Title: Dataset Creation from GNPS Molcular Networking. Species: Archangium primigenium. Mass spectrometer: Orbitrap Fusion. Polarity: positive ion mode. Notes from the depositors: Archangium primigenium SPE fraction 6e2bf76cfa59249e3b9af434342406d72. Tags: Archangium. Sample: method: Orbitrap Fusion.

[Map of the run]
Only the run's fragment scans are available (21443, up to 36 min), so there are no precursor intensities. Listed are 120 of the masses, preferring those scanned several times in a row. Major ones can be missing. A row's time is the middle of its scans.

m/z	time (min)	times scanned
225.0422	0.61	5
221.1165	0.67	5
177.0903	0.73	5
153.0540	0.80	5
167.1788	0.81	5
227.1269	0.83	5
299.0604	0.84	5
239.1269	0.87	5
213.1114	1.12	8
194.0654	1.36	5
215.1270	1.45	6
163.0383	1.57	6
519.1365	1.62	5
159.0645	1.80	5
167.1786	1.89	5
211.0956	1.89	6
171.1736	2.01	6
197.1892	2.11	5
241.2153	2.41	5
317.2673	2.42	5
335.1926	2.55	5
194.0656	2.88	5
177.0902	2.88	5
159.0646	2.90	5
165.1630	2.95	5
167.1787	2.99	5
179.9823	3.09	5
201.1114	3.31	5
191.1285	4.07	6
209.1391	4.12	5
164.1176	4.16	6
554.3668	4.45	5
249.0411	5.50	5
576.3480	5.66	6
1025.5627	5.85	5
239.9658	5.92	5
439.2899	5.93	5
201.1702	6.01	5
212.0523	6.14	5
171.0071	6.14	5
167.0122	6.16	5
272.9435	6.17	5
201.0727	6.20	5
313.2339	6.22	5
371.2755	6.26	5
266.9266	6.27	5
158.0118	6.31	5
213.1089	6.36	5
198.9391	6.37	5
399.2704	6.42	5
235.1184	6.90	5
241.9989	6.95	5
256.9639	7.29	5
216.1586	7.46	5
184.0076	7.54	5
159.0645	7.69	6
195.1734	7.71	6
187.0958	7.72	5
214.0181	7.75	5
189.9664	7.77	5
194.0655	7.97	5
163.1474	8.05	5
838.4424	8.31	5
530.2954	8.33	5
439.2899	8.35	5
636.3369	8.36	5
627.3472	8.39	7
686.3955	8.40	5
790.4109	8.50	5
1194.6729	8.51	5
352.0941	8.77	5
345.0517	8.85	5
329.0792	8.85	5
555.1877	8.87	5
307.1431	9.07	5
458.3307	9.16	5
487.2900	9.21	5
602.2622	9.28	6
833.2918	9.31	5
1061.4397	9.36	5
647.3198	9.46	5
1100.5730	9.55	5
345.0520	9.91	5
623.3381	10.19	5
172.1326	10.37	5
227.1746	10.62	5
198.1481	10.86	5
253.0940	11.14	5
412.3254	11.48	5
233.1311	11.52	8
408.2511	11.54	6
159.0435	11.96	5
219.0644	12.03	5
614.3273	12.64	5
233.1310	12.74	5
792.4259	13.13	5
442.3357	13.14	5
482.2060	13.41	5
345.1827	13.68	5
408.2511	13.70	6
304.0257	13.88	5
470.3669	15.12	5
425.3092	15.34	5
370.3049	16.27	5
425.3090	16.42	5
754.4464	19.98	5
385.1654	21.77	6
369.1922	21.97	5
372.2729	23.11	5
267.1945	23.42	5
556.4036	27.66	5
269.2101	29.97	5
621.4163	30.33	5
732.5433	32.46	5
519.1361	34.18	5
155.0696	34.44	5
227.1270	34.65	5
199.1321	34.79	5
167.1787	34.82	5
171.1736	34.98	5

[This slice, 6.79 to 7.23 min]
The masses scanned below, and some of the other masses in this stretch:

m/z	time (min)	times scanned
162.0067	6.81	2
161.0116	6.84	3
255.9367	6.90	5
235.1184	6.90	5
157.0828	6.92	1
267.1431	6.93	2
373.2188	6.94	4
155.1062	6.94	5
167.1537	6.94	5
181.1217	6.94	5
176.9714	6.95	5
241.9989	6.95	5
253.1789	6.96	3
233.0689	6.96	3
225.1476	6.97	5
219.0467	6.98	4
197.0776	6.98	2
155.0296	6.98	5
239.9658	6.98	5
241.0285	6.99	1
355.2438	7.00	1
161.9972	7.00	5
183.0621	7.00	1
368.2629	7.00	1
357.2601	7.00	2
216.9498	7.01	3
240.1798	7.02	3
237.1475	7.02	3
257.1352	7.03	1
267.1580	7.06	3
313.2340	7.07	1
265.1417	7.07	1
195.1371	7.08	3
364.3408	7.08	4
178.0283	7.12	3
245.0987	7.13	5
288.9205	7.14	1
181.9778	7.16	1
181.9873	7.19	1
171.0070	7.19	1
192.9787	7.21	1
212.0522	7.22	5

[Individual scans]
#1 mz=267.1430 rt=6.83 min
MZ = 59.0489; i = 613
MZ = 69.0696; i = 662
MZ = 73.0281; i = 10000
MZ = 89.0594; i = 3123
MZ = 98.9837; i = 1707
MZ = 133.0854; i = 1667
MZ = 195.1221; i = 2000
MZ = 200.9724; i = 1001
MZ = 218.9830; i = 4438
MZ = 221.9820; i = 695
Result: Likely formula C11H22O7 ([M+H]+, ion C11H23O7+).
Fragment ions: 195.1221: C8H19O5+ (loss of C3H4O2) | 133.0854: C6H13O3+ (loss of C5H10O4) | 89.0594: C4H9O2+ (loss of C7H14O5) | 73.0281: C3H5O2+ (loss of C8H18O5) | 69.0696: C5H9+ (loss of C6H14O7) | 59.0489: C3H7O+

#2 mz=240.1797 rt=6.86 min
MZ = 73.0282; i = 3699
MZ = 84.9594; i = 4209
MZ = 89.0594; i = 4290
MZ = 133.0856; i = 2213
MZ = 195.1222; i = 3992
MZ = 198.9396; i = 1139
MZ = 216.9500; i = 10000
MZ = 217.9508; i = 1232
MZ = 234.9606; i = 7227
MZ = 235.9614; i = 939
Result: Likely formula C10H22O5 ([M+NH4]+, ion C10H26NO5+). Some main peaks are unassigned, so the spectrum may be mixed.

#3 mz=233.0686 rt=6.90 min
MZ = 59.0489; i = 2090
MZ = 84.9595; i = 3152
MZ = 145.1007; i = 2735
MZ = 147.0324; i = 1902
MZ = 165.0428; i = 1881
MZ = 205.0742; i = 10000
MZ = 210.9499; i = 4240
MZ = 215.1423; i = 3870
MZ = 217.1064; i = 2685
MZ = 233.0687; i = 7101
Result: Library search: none. No confident formula. Precursor loses CO to 205.0742. Low-mass fragments fit 59.0489 C3H7O+.

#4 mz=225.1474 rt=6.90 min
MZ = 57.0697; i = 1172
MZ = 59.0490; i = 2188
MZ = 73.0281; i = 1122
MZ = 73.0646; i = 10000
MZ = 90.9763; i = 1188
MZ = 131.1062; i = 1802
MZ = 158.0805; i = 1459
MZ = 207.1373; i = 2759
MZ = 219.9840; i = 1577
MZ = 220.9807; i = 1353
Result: Composition C13H21O3+; not identified further.
Fragment ions: 207.1373: C13H19O2+ (loss of H2O) | 131.1062: C7H15O2+ (loss of C6H6O) | 73.0646: C4H9O+ (loss of C9H12O2) | 73.0281: C3H5O2+ (loss of C10H16O) | 59.0490: C3H7O+ (loss of C10H14O2) | 57.0697: C4H9+ (loss of C9H12O3)

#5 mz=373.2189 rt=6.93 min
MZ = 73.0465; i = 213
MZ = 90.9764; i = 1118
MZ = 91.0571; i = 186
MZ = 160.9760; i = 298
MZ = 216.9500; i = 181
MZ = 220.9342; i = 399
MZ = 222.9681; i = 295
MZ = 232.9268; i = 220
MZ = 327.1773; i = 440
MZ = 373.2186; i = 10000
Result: Tentative composition C17H34NaO7+. Another ion of the same compound would help confirm this.

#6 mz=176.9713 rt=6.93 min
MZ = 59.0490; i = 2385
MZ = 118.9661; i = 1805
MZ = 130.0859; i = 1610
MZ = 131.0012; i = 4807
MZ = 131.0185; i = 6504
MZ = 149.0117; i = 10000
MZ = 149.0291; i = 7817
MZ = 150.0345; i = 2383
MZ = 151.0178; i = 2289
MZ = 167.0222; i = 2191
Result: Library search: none. No confident formula.

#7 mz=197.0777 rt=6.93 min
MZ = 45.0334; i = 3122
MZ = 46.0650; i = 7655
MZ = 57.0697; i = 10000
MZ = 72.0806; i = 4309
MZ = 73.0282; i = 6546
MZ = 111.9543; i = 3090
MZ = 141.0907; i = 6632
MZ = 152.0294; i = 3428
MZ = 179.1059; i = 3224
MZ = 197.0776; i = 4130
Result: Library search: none. No confident formula. Low-mass fragments fit 141.0907 C8H13O2+, 73.0282 C3H5O2+, 57.0697 C4H9+, 45.0334 C2H5O+.

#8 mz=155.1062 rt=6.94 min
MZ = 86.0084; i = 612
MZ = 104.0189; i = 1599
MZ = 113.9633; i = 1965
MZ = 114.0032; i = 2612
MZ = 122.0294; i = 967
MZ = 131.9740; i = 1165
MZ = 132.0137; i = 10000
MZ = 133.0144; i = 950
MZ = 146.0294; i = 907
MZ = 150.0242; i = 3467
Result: Tentative composition C9H15O2+. Some main peaks are unassigned, so the spectrum may be mixed.

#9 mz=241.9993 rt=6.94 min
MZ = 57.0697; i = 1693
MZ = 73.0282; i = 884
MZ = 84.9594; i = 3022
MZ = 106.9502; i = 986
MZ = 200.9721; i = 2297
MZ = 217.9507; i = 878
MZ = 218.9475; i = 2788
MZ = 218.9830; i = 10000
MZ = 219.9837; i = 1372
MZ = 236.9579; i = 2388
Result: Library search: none. No confident formula.

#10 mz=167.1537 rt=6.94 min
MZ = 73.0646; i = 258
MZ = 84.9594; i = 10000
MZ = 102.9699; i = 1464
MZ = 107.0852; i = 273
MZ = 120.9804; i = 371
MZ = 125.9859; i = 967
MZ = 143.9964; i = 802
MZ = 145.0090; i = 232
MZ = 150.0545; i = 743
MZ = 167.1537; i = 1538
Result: Tentative composition C10H19N2+. The call may need more than this one scan. Some main peaks are unassigned, so the spectrum may be mixed.

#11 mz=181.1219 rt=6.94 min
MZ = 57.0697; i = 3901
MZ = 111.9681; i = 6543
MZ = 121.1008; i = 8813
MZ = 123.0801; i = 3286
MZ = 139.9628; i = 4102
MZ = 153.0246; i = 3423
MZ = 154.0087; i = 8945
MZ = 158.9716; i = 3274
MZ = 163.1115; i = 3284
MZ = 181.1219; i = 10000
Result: Likely formula C11H16O2 ([M+H]+, ion C11H17O2+).

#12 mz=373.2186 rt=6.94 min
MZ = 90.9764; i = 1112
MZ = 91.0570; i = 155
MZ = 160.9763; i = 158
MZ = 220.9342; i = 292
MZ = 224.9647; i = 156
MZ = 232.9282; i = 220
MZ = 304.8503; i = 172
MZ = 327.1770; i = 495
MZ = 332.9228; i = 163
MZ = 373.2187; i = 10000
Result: Composition C17H34NaO7+; not identified further. Another ion of the same compound would help confirm this.

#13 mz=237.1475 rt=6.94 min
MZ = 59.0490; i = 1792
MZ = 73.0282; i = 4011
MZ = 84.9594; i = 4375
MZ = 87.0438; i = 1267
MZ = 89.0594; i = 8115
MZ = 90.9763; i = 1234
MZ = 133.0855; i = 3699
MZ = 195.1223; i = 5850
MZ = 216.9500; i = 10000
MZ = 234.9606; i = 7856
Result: Likely formula C14H20O3 ([M+H]+, ion C14H21O3+). Some main peaks are unassigned, so the spectrum may be mixed.

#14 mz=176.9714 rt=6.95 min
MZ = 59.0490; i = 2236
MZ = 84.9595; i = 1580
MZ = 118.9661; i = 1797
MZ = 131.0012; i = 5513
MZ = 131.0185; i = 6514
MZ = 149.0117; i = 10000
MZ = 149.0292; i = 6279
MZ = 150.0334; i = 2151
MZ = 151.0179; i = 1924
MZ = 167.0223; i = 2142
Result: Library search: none. No confident formula.

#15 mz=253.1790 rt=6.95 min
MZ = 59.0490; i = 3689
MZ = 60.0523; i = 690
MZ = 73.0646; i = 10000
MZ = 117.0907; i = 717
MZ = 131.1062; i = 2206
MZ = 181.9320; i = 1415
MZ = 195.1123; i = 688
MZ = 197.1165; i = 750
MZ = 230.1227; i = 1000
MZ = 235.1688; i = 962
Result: Likely formula C15H24O3 ([M+H]+, ion C15H25O3+).
Fragment ions: 235.1688: C15H23O2+ (loss of H2O) | 197.1165: C11H17O3+ (loss of C4H8) | 131.1062: C7H15O2+ (loss of C8H10O) | 117.0907: C6H13O2+ (loss of C9H12O) | 73.0646: C4H9O+ (loss of C11H16O2) | 59.0490: C3H7O+ (loss of C12H18O2)

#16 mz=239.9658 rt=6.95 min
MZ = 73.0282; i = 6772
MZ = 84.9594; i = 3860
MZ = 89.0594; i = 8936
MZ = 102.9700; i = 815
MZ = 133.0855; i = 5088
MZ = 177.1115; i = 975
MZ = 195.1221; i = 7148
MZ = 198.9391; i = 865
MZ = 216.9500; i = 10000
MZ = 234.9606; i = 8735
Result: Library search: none. No confident formula.

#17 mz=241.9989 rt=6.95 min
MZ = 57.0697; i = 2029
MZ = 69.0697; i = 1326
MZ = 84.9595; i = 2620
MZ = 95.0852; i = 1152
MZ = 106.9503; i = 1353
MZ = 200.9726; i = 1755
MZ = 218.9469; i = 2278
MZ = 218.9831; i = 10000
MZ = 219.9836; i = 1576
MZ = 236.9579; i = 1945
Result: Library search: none. No confident formula.

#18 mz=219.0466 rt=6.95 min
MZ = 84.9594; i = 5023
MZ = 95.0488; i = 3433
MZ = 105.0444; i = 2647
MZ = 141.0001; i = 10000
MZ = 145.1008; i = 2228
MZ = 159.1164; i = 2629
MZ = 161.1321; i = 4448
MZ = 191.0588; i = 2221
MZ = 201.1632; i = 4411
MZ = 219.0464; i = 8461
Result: Best structure, with high confidence: Diphenylsulfone, O=S(=O)(c1ccccc1)c1ccccc1 (C12H10O2S, [M+H]+).

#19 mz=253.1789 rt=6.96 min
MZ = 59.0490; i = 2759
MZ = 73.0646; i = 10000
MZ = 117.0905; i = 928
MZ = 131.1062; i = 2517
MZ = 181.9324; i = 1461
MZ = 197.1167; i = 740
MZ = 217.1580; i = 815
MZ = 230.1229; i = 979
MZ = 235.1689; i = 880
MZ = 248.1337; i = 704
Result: Likely formula C15H24O3 ([M+H]+, ion C15H25O3+).
Fragment ions: 235.1689: C15H23O2+ (loss of H2O) | 217.1580: C15H21O+ (loss of 2 H2O) | 197.1167: C11H17O3+ (loss of C4H8) | 131.1062: C7H15O2+ (loss of C8H10O) | 117.0905: C6H13O2+ (loss of C9H12O) | 73.0646: C4H9O+ (loss of C11H16O2) | 59.0490: C3H7O+ (loss of C12H18O2)

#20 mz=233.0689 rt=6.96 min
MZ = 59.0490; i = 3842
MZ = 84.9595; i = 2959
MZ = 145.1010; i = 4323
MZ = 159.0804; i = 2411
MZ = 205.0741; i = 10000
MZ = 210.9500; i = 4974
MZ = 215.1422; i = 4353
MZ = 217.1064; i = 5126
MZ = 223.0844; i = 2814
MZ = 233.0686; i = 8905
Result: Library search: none. No confident formula. Precursor loses CO to 205.0741. Low-mass fragments fit 59.0490 C3H7O+.

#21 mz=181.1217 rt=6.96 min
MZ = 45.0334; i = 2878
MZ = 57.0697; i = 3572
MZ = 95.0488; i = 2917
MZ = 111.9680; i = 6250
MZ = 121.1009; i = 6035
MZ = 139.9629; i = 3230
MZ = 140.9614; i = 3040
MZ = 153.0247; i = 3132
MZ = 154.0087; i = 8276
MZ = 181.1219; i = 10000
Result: Likely formula C11H16O2 ([M+H]+, ion C11H17O2+).

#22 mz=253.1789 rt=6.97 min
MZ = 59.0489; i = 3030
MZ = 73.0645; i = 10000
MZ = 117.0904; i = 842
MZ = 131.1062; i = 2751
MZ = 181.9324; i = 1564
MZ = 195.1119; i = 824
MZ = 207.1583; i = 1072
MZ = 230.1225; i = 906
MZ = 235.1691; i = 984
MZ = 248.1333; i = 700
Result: Likely formula C15H24O3 ([M+H]+, ion C15H25O3+).
Fragment ions: 235.1691: C15H23O2+ (loss of H2O) | 131.1062: C7H15O2+ (loss of C8H10O) | 117.0904: C6H13O2+ (loss of C9H12O) | 73.0645: C4H9O+ (loss of C11H16O2) | 59.0489: C3H7O+ (loss of C12H18O2)

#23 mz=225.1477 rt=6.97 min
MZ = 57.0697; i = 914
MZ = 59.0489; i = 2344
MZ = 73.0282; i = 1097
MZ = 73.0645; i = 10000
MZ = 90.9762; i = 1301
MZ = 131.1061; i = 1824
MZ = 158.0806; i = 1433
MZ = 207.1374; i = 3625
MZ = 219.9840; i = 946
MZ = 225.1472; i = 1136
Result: Composition C13H21O3+; not identified further.
Fragment ions: 225.1472: precursor | 207.1374: C13H19O2+ (loss of H2O) | 131.1061: C7H15O2+ (loss of C6H6O) | 73.0645: C4H9O+ (loss of C9H12O2) | 73.0282: C3H5O2+ (loss of C10H16O) | 59.0489: C3H7O+ (loss of C10H14O2) | 57.0697: C4H9+ (loss of C9H12O3)

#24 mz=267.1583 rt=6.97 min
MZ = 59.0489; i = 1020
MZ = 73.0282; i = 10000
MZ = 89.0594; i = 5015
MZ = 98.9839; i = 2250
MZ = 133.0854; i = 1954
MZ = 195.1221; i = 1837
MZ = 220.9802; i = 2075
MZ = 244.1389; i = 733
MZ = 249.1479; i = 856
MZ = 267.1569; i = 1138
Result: Likely formula C15H22O4 ([M+H]+, ion C15H23O4+).
Fragment ions: 267.1569: precursor | 249.1479: C15H21O3+ (loss of H2O) | 73.0282: C3H5O2+ (loss of C12H18O2) | 59.0489: C3H7O+

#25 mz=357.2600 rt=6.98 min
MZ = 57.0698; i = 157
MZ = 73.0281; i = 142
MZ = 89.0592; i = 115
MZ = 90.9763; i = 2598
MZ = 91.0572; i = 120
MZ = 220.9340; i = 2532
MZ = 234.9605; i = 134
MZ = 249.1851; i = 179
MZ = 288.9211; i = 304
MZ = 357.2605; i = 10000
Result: Tentative composition C18H38NaO5+. Another ion of the same compound would help confirm this.

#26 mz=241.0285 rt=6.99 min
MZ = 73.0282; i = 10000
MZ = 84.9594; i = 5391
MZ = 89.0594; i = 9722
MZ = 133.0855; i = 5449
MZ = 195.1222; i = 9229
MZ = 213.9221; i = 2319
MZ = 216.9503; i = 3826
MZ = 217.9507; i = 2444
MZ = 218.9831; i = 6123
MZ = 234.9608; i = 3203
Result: Composition C12H10NaO2S+; not identified further. Another ion of the same compound would help confirm this. Some main peaks are unassigned, so the spectrum may be mixed.

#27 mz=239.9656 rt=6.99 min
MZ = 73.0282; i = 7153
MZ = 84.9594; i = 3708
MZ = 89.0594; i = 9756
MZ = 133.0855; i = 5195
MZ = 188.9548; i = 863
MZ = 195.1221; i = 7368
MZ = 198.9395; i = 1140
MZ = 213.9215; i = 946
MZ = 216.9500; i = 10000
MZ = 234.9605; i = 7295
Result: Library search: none. No confident formula.

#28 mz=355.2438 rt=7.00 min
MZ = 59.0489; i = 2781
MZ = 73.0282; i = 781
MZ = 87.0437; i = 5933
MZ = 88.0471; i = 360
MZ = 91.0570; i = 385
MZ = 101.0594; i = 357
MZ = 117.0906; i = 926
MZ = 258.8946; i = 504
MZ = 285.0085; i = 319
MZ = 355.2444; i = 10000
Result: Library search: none. No confident formula. Low-mass fragments fit 117.0906 C6H13O2+, 101.0594 C5H9O2+, 87.0437 C4H7O2+, 73.0282 C3H5O2+, 59.0489 C3H7O+.

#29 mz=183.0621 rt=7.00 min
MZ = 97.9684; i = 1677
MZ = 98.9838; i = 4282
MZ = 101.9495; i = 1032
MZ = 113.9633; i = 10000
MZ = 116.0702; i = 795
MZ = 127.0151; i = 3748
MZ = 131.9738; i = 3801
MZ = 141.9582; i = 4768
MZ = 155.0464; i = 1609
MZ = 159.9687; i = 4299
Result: Composition C7H12NaO4+; not identified further. Another ion of the same compound would help confirm this. Some main peaks are unassigned, so the spectrum may be mixed.

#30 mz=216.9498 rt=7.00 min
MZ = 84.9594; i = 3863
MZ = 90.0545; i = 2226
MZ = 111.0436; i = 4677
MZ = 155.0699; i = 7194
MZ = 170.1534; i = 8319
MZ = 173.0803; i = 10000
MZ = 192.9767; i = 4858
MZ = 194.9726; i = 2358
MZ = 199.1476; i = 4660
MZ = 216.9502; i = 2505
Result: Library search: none. No confident formula.

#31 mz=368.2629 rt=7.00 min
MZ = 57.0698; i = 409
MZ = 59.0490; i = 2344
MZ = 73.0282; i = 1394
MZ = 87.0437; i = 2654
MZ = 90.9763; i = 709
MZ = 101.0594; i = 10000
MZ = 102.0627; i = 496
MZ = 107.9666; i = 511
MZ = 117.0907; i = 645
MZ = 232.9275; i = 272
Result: Likely formula C17H34O7 ([M+NH4]+, ion C17H38NO7+).
Fragment ions: 117.0907: C6H13O2+ | 101.0594: C5H9O2+ | 87.0437: C4H7O2+ | 73.0282: C3H5O2+ | 59.0490: C3H7O+ | 57.0698: C4H9+

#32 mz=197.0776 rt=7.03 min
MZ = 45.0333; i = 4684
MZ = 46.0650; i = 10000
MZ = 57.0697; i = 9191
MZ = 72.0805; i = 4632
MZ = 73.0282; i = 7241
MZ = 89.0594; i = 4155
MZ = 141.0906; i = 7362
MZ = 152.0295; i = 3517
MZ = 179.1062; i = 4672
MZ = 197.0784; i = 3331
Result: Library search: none. No confident formula. Low-mass fragments fit 141.0906 C8H13O2+, 89.0594 C4H9O2+, 73.0282 C3H5O2+, 57.0697 C4H9+, 45.0333 C2H5O+. Possible markers: 89.0594 (polyethylene glycol unit).

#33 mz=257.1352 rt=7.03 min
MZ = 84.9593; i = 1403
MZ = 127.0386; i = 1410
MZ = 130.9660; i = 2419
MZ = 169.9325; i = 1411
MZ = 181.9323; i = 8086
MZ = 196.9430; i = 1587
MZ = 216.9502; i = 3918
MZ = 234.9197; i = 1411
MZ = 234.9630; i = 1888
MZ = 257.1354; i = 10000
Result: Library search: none. No confident formula.

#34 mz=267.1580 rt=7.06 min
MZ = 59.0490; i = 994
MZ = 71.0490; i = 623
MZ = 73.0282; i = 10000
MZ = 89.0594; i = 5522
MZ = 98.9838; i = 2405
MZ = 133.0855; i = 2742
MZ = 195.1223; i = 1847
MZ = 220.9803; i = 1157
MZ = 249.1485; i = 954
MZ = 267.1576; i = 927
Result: Likely formula C15H22O4 ([M+H]+, ion C15H23O4+).
Fragment ions: 267.1576: precursor | 249.1485: C15H21O3+ (loss of H2O) | 73.0282: C3H5O2+ (loss of C12H18O2) | 71.0490: C4H7O+ (loss of C11H16O3) | 59.0490: C3H7O+

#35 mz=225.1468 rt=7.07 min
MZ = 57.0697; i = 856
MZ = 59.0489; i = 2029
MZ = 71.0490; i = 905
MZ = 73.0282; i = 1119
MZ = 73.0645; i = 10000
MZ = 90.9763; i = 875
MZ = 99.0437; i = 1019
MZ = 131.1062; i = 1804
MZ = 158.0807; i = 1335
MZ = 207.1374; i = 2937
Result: Likely formula C13H20O3 ([M+H]+, ion C13H21O3+).
Fragment ions: 207.1374: C13H19O2+ (loss of H2O) | 131.1062: C7H15O2+ (loss of C6H6O) | 99.0437: C5H7O2+ (loss of C8H14O) | 73.0645: C4H9O+ (loss of C9H12O2) | 73.0282: C3H5O2+ (loss of C10H16O) | 71.0490: C4H7O+ (loss of C9H14O2) | 59.0489: C3H7O+ (loss of C10H14O2) | 57.0697: C4H9+ (loss of C9H12O3)

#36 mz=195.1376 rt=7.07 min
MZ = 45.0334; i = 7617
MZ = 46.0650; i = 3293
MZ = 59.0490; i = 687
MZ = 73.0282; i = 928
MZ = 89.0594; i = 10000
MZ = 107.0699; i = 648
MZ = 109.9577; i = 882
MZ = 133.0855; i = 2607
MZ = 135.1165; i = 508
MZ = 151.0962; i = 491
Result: Likely formula C12H18O2 ([M+H]+, ion C12H19O2+).
Fragment ions: 135.1165: C10H15+ (loss of C2H4O2) | 73.0282: C3H5O2+ (loss of C9H14) | 59.0490: C3H7O+ (loss of C9H12O) | 45.0334: C2H5O+ (loss of C10H14O)

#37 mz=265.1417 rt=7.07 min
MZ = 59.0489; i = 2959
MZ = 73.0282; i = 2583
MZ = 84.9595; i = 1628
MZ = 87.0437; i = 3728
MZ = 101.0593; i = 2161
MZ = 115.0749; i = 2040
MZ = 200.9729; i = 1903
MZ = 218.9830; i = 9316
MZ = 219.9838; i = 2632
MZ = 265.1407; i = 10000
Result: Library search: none. No confident formula. Low-mass fragments fit 115.0749 C6H11O2+, 101.0593 C5H9O2+, 87.0437 C4H7O2+, 73.0282 C3H5O2+, 59.0489 C3H7O+.

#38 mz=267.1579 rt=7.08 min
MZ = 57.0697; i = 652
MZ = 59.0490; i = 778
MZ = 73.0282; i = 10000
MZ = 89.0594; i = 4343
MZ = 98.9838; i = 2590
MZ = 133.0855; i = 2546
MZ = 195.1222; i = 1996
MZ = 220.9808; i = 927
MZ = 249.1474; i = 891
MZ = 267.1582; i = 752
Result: Likely formula C15H22O4 ([M+H]+, ion C15H23O4+).
Fragment ions: 267.1582: precursor | 249.1474: C15H21O3+ (loss of H2O) | 73.0282: C3H5O2+ (loss of C12H18O2) | 59.0490: C3H7O+ | 57.0697: C4H9+

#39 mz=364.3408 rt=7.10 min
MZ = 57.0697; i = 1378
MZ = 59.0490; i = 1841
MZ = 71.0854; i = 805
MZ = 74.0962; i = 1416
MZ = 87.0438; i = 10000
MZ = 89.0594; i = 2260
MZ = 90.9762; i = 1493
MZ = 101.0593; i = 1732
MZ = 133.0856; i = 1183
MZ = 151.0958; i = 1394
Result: Tentative composition C20H46NO4+. The call may need more than this one scan.
Possible structures for C20H42O4 [M+NH4]+ (probability): 2-[2-(2-tetradecoxyethoxy)ethoxy]ethanol, CCCCCCCCCCCCCCOCCOCCOCCO, p=24% | something else, p=76%
Fragment ions: 151.0958: C6H15O4+ | 101.0593: C5H9O2+ | 87.0438: C4H7O2+ | 71.0854: C5H11+ | 59.0490: C3H7O+ | 57.0697: C4H9+

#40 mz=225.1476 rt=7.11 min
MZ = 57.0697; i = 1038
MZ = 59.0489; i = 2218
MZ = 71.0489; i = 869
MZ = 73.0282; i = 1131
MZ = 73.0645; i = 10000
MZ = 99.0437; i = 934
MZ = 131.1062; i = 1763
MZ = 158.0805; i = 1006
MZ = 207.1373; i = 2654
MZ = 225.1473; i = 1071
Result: Composition C13H21O3+; not identified further.
Fragment ions: 225.1473: precursor | 207.1373: C13H19O2+ (loss of H2O) | 131.1062: C7H15O2+ (loss of C6H6O) | 99.0437: C5H7O2+ (loss of C8H14O) | 73.0645: C4H9O+ (loss of C9H12O2) | 73.0282: C3H5O2+ (loss of C10H16O) | 71.0489: C4H7O+ (loss of C9H14O2) | 59.0489: C3H7O+ (loss of C10H14O2) | 57.0697: C4H9+ (loss of C9H12O3)

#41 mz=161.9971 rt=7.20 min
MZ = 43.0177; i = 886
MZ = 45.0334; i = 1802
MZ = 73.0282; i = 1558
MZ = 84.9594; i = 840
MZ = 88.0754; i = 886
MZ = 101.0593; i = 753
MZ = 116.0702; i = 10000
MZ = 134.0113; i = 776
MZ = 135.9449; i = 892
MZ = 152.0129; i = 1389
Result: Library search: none. No confident formula. Low-mass fragments fit 43.0177 C2H3O+.

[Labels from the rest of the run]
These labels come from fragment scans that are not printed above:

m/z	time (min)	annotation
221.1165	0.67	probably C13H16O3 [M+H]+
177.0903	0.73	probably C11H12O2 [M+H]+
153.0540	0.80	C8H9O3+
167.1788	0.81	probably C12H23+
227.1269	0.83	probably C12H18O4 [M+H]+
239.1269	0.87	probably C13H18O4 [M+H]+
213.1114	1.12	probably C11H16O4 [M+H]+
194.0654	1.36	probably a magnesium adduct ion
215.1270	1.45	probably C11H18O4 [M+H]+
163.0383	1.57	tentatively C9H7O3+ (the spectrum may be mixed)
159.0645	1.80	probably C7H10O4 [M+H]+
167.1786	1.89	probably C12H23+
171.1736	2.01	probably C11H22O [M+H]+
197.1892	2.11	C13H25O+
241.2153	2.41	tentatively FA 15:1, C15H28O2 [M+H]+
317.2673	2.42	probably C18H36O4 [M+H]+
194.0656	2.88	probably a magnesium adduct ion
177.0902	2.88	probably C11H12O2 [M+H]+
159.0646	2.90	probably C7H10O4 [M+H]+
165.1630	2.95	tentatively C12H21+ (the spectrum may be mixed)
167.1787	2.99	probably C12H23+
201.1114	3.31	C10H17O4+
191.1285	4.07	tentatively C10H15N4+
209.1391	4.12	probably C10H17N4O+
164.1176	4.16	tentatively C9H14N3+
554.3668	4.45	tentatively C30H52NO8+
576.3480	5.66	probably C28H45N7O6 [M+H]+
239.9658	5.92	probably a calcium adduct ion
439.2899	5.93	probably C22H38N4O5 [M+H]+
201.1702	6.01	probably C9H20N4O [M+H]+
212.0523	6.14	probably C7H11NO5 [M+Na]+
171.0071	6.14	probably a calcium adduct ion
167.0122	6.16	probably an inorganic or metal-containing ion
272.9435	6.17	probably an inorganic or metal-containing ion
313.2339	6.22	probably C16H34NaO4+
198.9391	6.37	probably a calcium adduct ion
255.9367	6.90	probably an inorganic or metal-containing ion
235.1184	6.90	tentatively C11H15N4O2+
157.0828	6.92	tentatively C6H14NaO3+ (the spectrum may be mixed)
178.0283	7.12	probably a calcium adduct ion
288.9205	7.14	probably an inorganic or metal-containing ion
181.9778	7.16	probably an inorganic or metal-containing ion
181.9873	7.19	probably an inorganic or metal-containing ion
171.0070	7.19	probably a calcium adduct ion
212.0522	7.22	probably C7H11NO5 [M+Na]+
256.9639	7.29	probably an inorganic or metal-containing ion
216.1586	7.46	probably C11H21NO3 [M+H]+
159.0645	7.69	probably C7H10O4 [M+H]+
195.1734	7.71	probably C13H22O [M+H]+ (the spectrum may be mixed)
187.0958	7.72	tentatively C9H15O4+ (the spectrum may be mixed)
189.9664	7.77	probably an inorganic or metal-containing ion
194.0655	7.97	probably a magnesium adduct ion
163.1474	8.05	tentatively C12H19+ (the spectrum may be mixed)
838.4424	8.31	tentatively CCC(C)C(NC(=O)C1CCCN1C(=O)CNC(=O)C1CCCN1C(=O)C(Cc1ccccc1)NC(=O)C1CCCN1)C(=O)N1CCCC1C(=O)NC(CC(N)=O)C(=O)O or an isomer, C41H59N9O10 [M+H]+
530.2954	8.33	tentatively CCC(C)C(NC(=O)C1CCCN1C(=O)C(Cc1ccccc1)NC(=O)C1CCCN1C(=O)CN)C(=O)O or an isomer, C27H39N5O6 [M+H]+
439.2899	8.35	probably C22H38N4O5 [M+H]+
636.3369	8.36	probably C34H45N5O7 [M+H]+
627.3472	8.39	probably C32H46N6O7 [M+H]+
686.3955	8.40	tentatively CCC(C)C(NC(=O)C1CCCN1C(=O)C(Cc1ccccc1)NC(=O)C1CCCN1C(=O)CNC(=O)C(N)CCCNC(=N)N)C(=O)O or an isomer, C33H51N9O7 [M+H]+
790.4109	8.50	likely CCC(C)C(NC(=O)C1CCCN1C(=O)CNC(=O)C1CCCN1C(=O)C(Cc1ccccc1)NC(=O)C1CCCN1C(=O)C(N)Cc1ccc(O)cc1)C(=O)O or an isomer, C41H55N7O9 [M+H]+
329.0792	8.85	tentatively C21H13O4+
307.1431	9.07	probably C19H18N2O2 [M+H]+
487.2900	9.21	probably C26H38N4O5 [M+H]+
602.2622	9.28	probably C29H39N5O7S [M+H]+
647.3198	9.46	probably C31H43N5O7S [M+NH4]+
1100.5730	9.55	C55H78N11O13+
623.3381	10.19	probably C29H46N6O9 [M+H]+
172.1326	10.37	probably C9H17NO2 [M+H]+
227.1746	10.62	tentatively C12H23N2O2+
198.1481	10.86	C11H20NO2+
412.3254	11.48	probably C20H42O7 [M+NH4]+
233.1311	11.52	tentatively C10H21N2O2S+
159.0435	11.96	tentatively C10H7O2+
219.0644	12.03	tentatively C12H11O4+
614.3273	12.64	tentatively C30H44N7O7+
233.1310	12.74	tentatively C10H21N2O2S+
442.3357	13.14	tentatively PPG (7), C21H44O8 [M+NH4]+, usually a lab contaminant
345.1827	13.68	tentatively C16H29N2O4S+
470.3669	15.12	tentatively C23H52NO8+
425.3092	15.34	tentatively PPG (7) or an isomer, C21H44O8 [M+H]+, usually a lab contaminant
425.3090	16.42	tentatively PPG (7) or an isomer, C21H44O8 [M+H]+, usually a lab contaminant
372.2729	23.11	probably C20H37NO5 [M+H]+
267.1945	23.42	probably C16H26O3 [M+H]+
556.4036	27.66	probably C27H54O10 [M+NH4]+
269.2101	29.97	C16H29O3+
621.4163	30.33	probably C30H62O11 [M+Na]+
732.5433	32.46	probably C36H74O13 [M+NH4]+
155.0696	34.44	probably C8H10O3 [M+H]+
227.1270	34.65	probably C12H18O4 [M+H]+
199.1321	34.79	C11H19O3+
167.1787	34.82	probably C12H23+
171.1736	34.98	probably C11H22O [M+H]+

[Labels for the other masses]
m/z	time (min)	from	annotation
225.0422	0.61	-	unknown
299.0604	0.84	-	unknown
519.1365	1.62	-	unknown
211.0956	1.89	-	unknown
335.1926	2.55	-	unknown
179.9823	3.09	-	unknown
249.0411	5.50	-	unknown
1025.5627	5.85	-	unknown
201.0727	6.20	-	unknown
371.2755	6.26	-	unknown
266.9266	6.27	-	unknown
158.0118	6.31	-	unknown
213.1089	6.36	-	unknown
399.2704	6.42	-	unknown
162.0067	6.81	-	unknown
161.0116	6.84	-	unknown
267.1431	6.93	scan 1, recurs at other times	probably C11H22O7 [M+H]+ (perhaps background, or a peak's tail)
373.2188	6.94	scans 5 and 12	tentatively C17H34NaO7+
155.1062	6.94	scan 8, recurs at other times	tentatively C9H15O2+ (the spectrum may be mixed) (perhaps background, or a peak's tail)
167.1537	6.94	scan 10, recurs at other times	tentatively C10H19N2+ (the spectrum may be mixed) (perhaps background, or a peak's tail)
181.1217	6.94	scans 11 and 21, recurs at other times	probably C11H16O2 [M+H]+ (perhaps background, or a peak's tail)
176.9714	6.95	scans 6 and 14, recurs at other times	unknown (perhaps background, or a peak's tail)
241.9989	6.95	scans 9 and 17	unknown
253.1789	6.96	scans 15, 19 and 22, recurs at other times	probably C15H24O3 [M+H]+ (perhaps background, or a peak's tail)
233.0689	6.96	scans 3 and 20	unknown
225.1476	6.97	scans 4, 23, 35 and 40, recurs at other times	probably C13H20O3 [M+H]+ (perhaps background, or a peak's tail)
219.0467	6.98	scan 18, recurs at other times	likely Diphenylsulfone, C12H10O2S [M+H]+, usually a lab contaminant (perhaps background, or a peak's tail)
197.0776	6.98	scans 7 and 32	unknown
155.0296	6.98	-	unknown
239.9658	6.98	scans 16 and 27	unknown
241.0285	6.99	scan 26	probably C12H10NaO2S+ (the spectrum may be mixed)
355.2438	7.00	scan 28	unknown
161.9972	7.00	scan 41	unknown
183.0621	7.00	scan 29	probably C7H12NaO4+ (the spectrum may be mixed)
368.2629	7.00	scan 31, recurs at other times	probably C17H34O7 [M+NH4]+ (perhaps background, or a peak's tail)
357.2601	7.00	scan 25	tentatively C18H38NaO5+
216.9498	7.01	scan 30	unknown
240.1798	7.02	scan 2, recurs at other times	probably C10H22O5 [M+NH4]+ (the spectrum may be mixed) (perhaps background, or a peak's tail)
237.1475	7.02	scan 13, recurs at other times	probably C14H20O3 [M+H]+ (the spectrum may be mixed) (perhaps background, or a peak's tail)
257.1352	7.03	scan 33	unknown
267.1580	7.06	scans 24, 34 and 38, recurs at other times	probably C15H22O4 [M+H]+ (perhaps background, or a peak's tail)
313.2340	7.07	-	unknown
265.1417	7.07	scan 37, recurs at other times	unknown (perhaps background, or a peak's tail)
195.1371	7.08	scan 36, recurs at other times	probably C12H18O2 [M+H]+ (perhaps background, or a peak's tail)
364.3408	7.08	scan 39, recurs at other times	tentatively C20H46NO4+ (perhaps background, or a peak's tail)
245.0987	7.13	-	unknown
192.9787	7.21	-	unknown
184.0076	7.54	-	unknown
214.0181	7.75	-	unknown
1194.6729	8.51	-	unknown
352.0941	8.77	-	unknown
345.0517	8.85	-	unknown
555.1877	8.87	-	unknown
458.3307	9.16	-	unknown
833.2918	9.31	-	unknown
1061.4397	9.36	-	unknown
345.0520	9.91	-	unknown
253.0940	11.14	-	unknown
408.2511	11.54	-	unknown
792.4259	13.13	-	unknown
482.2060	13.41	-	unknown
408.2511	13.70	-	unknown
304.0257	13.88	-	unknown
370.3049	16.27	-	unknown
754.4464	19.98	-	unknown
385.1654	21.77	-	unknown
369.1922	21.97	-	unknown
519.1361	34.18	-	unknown